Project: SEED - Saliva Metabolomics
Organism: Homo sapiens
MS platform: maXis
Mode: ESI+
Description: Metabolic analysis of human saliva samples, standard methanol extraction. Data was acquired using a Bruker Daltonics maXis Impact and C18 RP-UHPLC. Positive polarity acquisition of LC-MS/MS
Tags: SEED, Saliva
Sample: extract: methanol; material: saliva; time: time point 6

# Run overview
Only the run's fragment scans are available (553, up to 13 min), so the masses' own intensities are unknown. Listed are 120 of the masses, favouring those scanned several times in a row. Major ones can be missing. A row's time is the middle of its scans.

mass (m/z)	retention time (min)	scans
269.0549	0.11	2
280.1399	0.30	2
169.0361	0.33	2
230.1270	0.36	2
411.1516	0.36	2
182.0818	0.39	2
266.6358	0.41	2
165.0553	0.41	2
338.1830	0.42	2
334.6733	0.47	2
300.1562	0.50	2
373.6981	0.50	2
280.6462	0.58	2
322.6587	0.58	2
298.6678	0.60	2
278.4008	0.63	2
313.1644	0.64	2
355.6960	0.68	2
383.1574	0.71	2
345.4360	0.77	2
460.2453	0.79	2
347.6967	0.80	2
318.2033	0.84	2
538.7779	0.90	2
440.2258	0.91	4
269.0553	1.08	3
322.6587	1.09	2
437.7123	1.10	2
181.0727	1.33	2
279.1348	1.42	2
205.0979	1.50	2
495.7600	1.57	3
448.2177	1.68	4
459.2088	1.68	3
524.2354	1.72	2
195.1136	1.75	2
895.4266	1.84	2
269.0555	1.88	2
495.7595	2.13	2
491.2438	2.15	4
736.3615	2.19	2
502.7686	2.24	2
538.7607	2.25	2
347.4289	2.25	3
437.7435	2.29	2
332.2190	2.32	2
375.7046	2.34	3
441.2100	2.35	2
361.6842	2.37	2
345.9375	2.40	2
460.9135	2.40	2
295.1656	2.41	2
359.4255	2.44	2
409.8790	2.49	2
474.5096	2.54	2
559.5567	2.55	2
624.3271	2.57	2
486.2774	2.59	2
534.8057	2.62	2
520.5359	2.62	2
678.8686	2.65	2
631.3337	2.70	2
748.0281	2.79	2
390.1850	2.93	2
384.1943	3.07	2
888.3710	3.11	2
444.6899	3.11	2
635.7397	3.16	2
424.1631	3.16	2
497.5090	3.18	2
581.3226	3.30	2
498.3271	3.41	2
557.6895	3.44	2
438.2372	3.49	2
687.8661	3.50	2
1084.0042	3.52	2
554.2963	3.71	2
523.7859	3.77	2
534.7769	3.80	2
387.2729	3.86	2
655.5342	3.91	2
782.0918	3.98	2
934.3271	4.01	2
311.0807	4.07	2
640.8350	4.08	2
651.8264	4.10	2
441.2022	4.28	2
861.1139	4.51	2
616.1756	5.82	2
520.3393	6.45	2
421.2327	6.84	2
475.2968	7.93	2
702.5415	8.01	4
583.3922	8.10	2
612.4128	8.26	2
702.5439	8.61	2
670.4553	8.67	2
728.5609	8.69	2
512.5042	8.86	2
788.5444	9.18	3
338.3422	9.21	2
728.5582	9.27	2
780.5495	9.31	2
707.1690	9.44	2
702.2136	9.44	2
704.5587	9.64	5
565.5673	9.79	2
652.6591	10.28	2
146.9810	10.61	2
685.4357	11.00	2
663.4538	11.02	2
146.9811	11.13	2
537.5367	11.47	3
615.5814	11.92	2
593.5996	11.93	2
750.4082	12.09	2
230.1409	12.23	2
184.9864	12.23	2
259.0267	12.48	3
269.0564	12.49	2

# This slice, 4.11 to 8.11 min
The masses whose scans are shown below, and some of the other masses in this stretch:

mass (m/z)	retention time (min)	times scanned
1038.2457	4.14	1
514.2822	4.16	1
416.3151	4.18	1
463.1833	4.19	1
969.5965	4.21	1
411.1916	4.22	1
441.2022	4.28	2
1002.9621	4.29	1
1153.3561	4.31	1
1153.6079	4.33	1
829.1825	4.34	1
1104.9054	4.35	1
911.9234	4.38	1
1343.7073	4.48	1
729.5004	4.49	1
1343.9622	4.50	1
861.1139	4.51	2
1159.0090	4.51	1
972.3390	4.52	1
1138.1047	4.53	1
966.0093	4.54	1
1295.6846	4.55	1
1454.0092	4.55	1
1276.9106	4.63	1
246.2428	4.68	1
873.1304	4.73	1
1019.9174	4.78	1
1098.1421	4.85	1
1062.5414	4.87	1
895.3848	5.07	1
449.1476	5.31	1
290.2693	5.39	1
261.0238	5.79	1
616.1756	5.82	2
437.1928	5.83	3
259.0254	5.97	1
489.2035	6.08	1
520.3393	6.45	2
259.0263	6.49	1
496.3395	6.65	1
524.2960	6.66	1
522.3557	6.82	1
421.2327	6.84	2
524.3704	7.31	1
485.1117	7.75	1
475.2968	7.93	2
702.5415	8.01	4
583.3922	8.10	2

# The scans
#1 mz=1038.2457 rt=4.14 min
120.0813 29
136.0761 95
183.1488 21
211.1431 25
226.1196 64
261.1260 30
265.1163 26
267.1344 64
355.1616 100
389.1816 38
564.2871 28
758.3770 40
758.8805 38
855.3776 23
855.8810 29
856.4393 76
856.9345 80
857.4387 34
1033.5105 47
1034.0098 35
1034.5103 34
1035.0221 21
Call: Unassigned.

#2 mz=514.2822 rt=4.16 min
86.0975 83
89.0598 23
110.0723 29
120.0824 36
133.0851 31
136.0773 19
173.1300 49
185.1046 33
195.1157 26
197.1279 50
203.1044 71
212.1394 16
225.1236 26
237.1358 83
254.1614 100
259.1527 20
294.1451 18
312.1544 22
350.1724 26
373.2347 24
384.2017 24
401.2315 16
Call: Low-mass fragments fit 89.0598 C4H9O2+, 86.0975 C5H12N+.

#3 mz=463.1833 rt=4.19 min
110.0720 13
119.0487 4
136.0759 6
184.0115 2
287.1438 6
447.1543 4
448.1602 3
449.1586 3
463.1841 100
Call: Likely Diferuloyl putrescine, COc1cc(C=CC(=O)NCCCCNC(=O)C=Cc2ccc(O)c(OC)c2)ccc1O (C24H28N2O6, [M+Na]+). Another ion of the same compound would help confirm this.
Fragment ions: 463.1841 C24H28N2NaO6+ (precursor); 447.1543 C23H24N2NaO6+ (loss of CH4); 136.0759 C8H10NO+

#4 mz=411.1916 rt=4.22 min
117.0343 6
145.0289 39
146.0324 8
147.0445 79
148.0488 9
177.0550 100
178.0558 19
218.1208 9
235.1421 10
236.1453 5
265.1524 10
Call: Likely COc1cc(C=CC(=O)NCCCCNC(=O)C=Cc2ccc(O)cc2)ccc1O (C23H26N2O5, [M+H]+).
Possible structures for C23H26N2O5 [M+H]+ (probability): COc1cc(C=CC(=O)NCCCCNC(=O)C=Cc2ccc(O)cc2)ccc1O: 0.71; Coumaroyl feruloylputrescine, COc1cc(C=CC(=O)N(CCCCN)C(=O)C=Cc2ccc(O)cc2)ccc1O: 0.04; not listed: 0.25
Fragment ions: 236.1453 C17H18N+; 218.1208 C13H16NO2+ (*CCCCNC(=O)C=Cc1ccc(O)cc1); 177.0550 C10H9O3+ feruloyl acylium; 147.0445 C9H7O2+ coumaroyl acylium; 145.0289 C9H5O2+; 117.0343 C8H5O+

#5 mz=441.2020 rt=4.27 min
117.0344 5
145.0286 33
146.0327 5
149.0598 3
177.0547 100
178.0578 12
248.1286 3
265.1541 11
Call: Putatively Diferuloyl putrescine (C24H28N2O6, [M+H]+): COc1cc(C=CC(=O)NCCCCNC(=O)C=Cc2ccc(O)c(OC)c2)ccc1O.
Fragment ions: 265.1541 C14H21N2O3+ (*NCCCCNC(=O)C=Cc1ccc(O)c(OC)c1); 248.1286 C14H18NO3+ (*CCCCNC(=O)C=Cc1ccc(O)c(OC)c1); 177.0547 C10H9O3+ feruloyl acylium; 149.0598 C9H9O2+ (*C=Cc1ccc(O)c(OC)c1); 145.0286 C9H5O2+; 117.0344 C8H5O+

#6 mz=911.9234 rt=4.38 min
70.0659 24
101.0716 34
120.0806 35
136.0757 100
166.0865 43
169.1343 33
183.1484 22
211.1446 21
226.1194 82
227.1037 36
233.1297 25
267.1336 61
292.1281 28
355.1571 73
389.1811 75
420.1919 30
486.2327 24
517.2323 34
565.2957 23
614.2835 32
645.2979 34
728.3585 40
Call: Low-mass fragments fit 101.0716 C4H9N2O+, 70.0659 C4H8N+.

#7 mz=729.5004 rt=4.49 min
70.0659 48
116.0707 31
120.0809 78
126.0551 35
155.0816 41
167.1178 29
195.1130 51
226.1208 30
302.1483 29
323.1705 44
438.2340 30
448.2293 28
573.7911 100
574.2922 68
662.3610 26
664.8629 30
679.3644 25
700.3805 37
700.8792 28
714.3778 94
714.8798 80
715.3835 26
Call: Low-mass fragments fit 116.0707 C5H10NO2+, 70.0659 C4H8N+.

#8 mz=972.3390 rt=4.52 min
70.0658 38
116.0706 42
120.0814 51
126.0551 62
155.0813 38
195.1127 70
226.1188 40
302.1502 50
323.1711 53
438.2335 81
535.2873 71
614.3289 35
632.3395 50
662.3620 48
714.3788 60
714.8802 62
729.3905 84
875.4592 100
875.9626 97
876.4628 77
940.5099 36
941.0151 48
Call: Low-mass fragments fit 116.0706 C5H10NO2+, 70.0658 C4H8N+.

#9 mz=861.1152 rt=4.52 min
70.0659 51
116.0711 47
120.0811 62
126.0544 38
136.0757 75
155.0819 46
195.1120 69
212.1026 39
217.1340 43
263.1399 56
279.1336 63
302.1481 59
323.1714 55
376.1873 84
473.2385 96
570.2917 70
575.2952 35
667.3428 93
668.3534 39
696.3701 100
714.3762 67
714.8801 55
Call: Low-mass fragments fit 116.0711 C5H10NO2+, 70.0659 C4H8N+.

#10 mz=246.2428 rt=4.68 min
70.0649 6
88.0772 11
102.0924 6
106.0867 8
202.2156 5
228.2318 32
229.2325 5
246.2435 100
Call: The ion is C14H32NO2+. Likely class: Fatty Acyls.
Fragment ions: 246.2435 C14H32NO2+ (precursor); 228.2318 C14H30NO+ (loss of H2O); 202.2156 C12H28NO+ (loss of C2H4O)

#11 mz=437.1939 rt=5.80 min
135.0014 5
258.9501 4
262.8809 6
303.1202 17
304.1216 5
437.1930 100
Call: Tentative composition C24H30NaO6+. A better scan would help confirm this.

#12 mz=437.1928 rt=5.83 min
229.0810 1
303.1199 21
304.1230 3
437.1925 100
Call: Ion C24H30NaO6+, likely [M+Na]+ of C24H30O6; structure open. A better scan would help confirm this.
Possible structures for C24H30O6 [M+Na]+ (probability): Dimethyldibenzylidene sorbitol, Cc1ccc(C2OC3COC(c4ccc(C)c(C)c4)OC3C(C(O)CO)O2)cc1C: 0.21; CCc1ccc(C2OC3COC(c4ccc(CC)cc4)OC3C(C(O)CO)O2)cc1: 0.05; Cc1ccc(C2OC3COC(c4ccc(C)cc4C)OC3C(C(O)CO)O2)c(C)c1: 0.04; Cc1ccc(C2OCC(C3OC(c4ccc(C)c(C)c4)OC3C(O)CO)O2)cc1C: 0.04; not listed: 0.66
Fragment ions: 437.1925 C24H30NaO6+ (precursor); 303.1199 C15H20NaO5+

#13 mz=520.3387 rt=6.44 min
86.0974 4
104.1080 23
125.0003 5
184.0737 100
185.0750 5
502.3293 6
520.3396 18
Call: Fragments are those of a lysophosphatidylcholine. Mass fits LPC 18:2, C26H50NO7P, as [M+H]+.
Fragment ions: 520.3396 C26H51NO7P+ (precursor); 502.3293 C26H49NO6P+ (loss of H2O); 184.0737 C5H15NO4P+; 125.0003 C2H6O4P+; 104.1080 C5H14NO+; 86.0974 C5H12N+

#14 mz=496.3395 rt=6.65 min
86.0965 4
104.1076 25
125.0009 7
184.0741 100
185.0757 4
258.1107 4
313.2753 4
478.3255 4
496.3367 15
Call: LPC 16:0, C24H50NO7P, [M+H]+; lysophosphatidylcholine by its class-specific fragments.
Fragment ions: 496.3367 C24H51NO7P+ (precursor); 478.3255 C24H49NO6P+ (loss of H2O); 313.2753 C19H37O3+; 184.0741 C5H15NO4P+; 125.0009 C2H6O4P+; 104.1076 C5H14NO+; 86.0965 C5H12N+

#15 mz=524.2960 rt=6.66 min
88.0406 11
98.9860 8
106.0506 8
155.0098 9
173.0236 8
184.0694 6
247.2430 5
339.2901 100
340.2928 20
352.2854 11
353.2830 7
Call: C24H46NO9P, [M+H]+: LPS 18:1 or an isomer (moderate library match). The chain is known only by its carbons and double bonds.
Fragment ions: 353.2830 C18H42O4P+; 352.2854 C21H38NO3+; 339.2901 C21H39O3+; 155.0098 C3H8O5P+; 106.0506 C3H8NO3+; 98.9860 H4O4P+; 88.0406 C3H6NO2+

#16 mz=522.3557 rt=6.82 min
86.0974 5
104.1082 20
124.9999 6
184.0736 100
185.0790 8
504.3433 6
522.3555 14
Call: Lipid: LPC 18:1 (C26H52NO7P, [M+H]+). The chain is known only by its carbons and double bonds.
Fragment ions: 522.3555 C26H53NO7P+ (precursor); 504.3433 C26H51NO6P+ (loss of H2O); 184.0736 C5H15NO4P+; 124.9999 C2H6O4P+; 104.1082 C5H14NO+; 86.0974 C5H12N+

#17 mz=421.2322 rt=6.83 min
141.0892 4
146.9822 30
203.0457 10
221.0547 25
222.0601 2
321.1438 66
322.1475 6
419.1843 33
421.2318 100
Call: Ion C18H39NaO7P+, likely [M+Na]+ of C18H39O7P; structure open.
Possible structures for C18H39O7P [M+Na]+ (probability): Tri(butoxyethyl)phosphate, CCCCOCCOP(=O)(OCCOCCCC)OCCOCCCC: 0.17; not listed: 0.83
Fragment ions: 421.2318 C18H39NaO7P+ (precursor); 321.1438 C12H27NaO6P+; 146.9822 C2H5NaO4P+; 141.0892 C6H14NaO2+

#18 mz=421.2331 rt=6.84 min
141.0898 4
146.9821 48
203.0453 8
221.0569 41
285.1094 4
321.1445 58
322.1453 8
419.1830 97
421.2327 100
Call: Ion C18H39NaO7P+, likely [M+Na]+ of C18H39O7P; structure open.

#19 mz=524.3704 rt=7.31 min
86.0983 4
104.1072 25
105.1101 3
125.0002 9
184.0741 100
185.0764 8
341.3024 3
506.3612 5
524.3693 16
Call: Level 3: LPC 18:0 | C26H54NO7P | [M+H]+. Branching and the place of the chain on the backbone are not determined.
Fragment ions: 524.3693 C26H55NO7P+ (precursor); 506.3612 C26H53NO6P+ (loss of H2O); 184.0741 C5H15NO4P+; 125.0002 C2H6O4P+; 104.1072 C5H14NO+

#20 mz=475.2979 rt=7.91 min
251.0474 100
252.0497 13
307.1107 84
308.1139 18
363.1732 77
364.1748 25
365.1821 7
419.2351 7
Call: Ion C28H44O4P+, likely [M+H]+ of C28H43O4P; structure open. Likely class: Organic phosphoric acids and derivatives.
Fragment ions: 419.2351 C24H36O4P+ (loss of C4H8); 363.1732 C20H28O4P+; 307.1107 C16H20O4P+

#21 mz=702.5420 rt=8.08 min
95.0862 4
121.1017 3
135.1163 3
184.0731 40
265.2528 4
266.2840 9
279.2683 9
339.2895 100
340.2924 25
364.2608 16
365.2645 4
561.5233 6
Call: The ion is C39H77NO7P+.
Fragment ions: 561.5233 C37H69O3+; 339.2895 C21H39O3+; 279.2683 C19H35O+; 266.2840 C18H36N+; 265.2528 C18H33O+; 184.0731 C5H15NO4P+

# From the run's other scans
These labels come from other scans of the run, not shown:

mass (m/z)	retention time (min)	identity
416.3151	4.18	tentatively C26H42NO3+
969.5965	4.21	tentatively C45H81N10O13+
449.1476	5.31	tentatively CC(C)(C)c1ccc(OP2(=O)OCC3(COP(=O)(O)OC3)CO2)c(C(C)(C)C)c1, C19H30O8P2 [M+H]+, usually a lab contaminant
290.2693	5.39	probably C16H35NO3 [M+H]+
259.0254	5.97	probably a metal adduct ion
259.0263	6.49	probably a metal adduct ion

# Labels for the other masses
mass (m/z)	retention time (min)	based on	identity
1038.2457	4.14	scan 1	unknown
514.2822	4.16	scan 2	unknown
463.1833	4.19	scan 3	likely Diferuloyl putrescine, C24H28N2O6 [M+Na]+
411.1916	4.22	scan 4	likely COc1cc(C=CC(=O)NCCCCNC(=O)C=Cc2ccc(O)cc2)ccc1O, C23H26N2O5 [M+H]+
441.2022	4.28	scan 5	putatively Diferuloyl putrescine, C24H28N2O6 [M+H]+
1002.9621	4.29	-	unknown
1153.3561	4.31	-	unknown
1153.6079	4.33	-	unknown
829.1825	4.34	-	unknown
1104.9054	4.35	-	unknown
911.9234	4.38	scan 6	unknown
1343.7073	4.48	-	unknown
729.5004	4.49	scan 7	unknown
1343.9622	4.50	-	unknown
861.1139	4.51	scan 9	unknown
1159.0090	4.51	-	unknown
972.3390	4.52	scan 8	unknown
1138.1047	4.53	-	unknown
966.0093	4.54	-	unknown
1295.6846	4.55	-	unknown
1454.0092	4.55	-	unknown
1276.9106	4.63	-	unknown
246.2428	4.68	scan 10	C14H32NO2+
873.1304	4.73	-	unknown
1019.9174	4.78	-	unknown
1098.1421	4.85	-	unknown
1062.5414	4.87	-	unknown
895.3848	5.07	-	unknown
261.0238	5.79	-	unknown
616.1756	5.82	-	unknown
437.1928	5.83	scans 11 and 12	probably C24H30O6 [M+Na]+
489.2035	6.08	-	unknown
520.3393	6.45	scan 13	LPC 18:2, C26H50NO7P [M+H]+
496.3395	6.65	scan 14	LPC 16:0, C24H50NO7P [M+H]+
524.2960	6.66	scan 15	tentatively LPS 18:1 or an isomer, C24H46NO9P [M+H]+
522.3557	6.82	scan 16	LPC 18:1, C26H52NO7P [M+H]+
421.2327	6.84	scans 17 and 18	probably C18H39O7P [M+Na]+
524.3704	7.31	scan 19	LPC 18:0, C26H54NO7P [M+H]+
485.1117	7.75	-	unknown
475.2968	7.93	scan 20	probably C28H43O4P [M+H]+
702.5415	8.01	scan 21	C39H77NO7P+
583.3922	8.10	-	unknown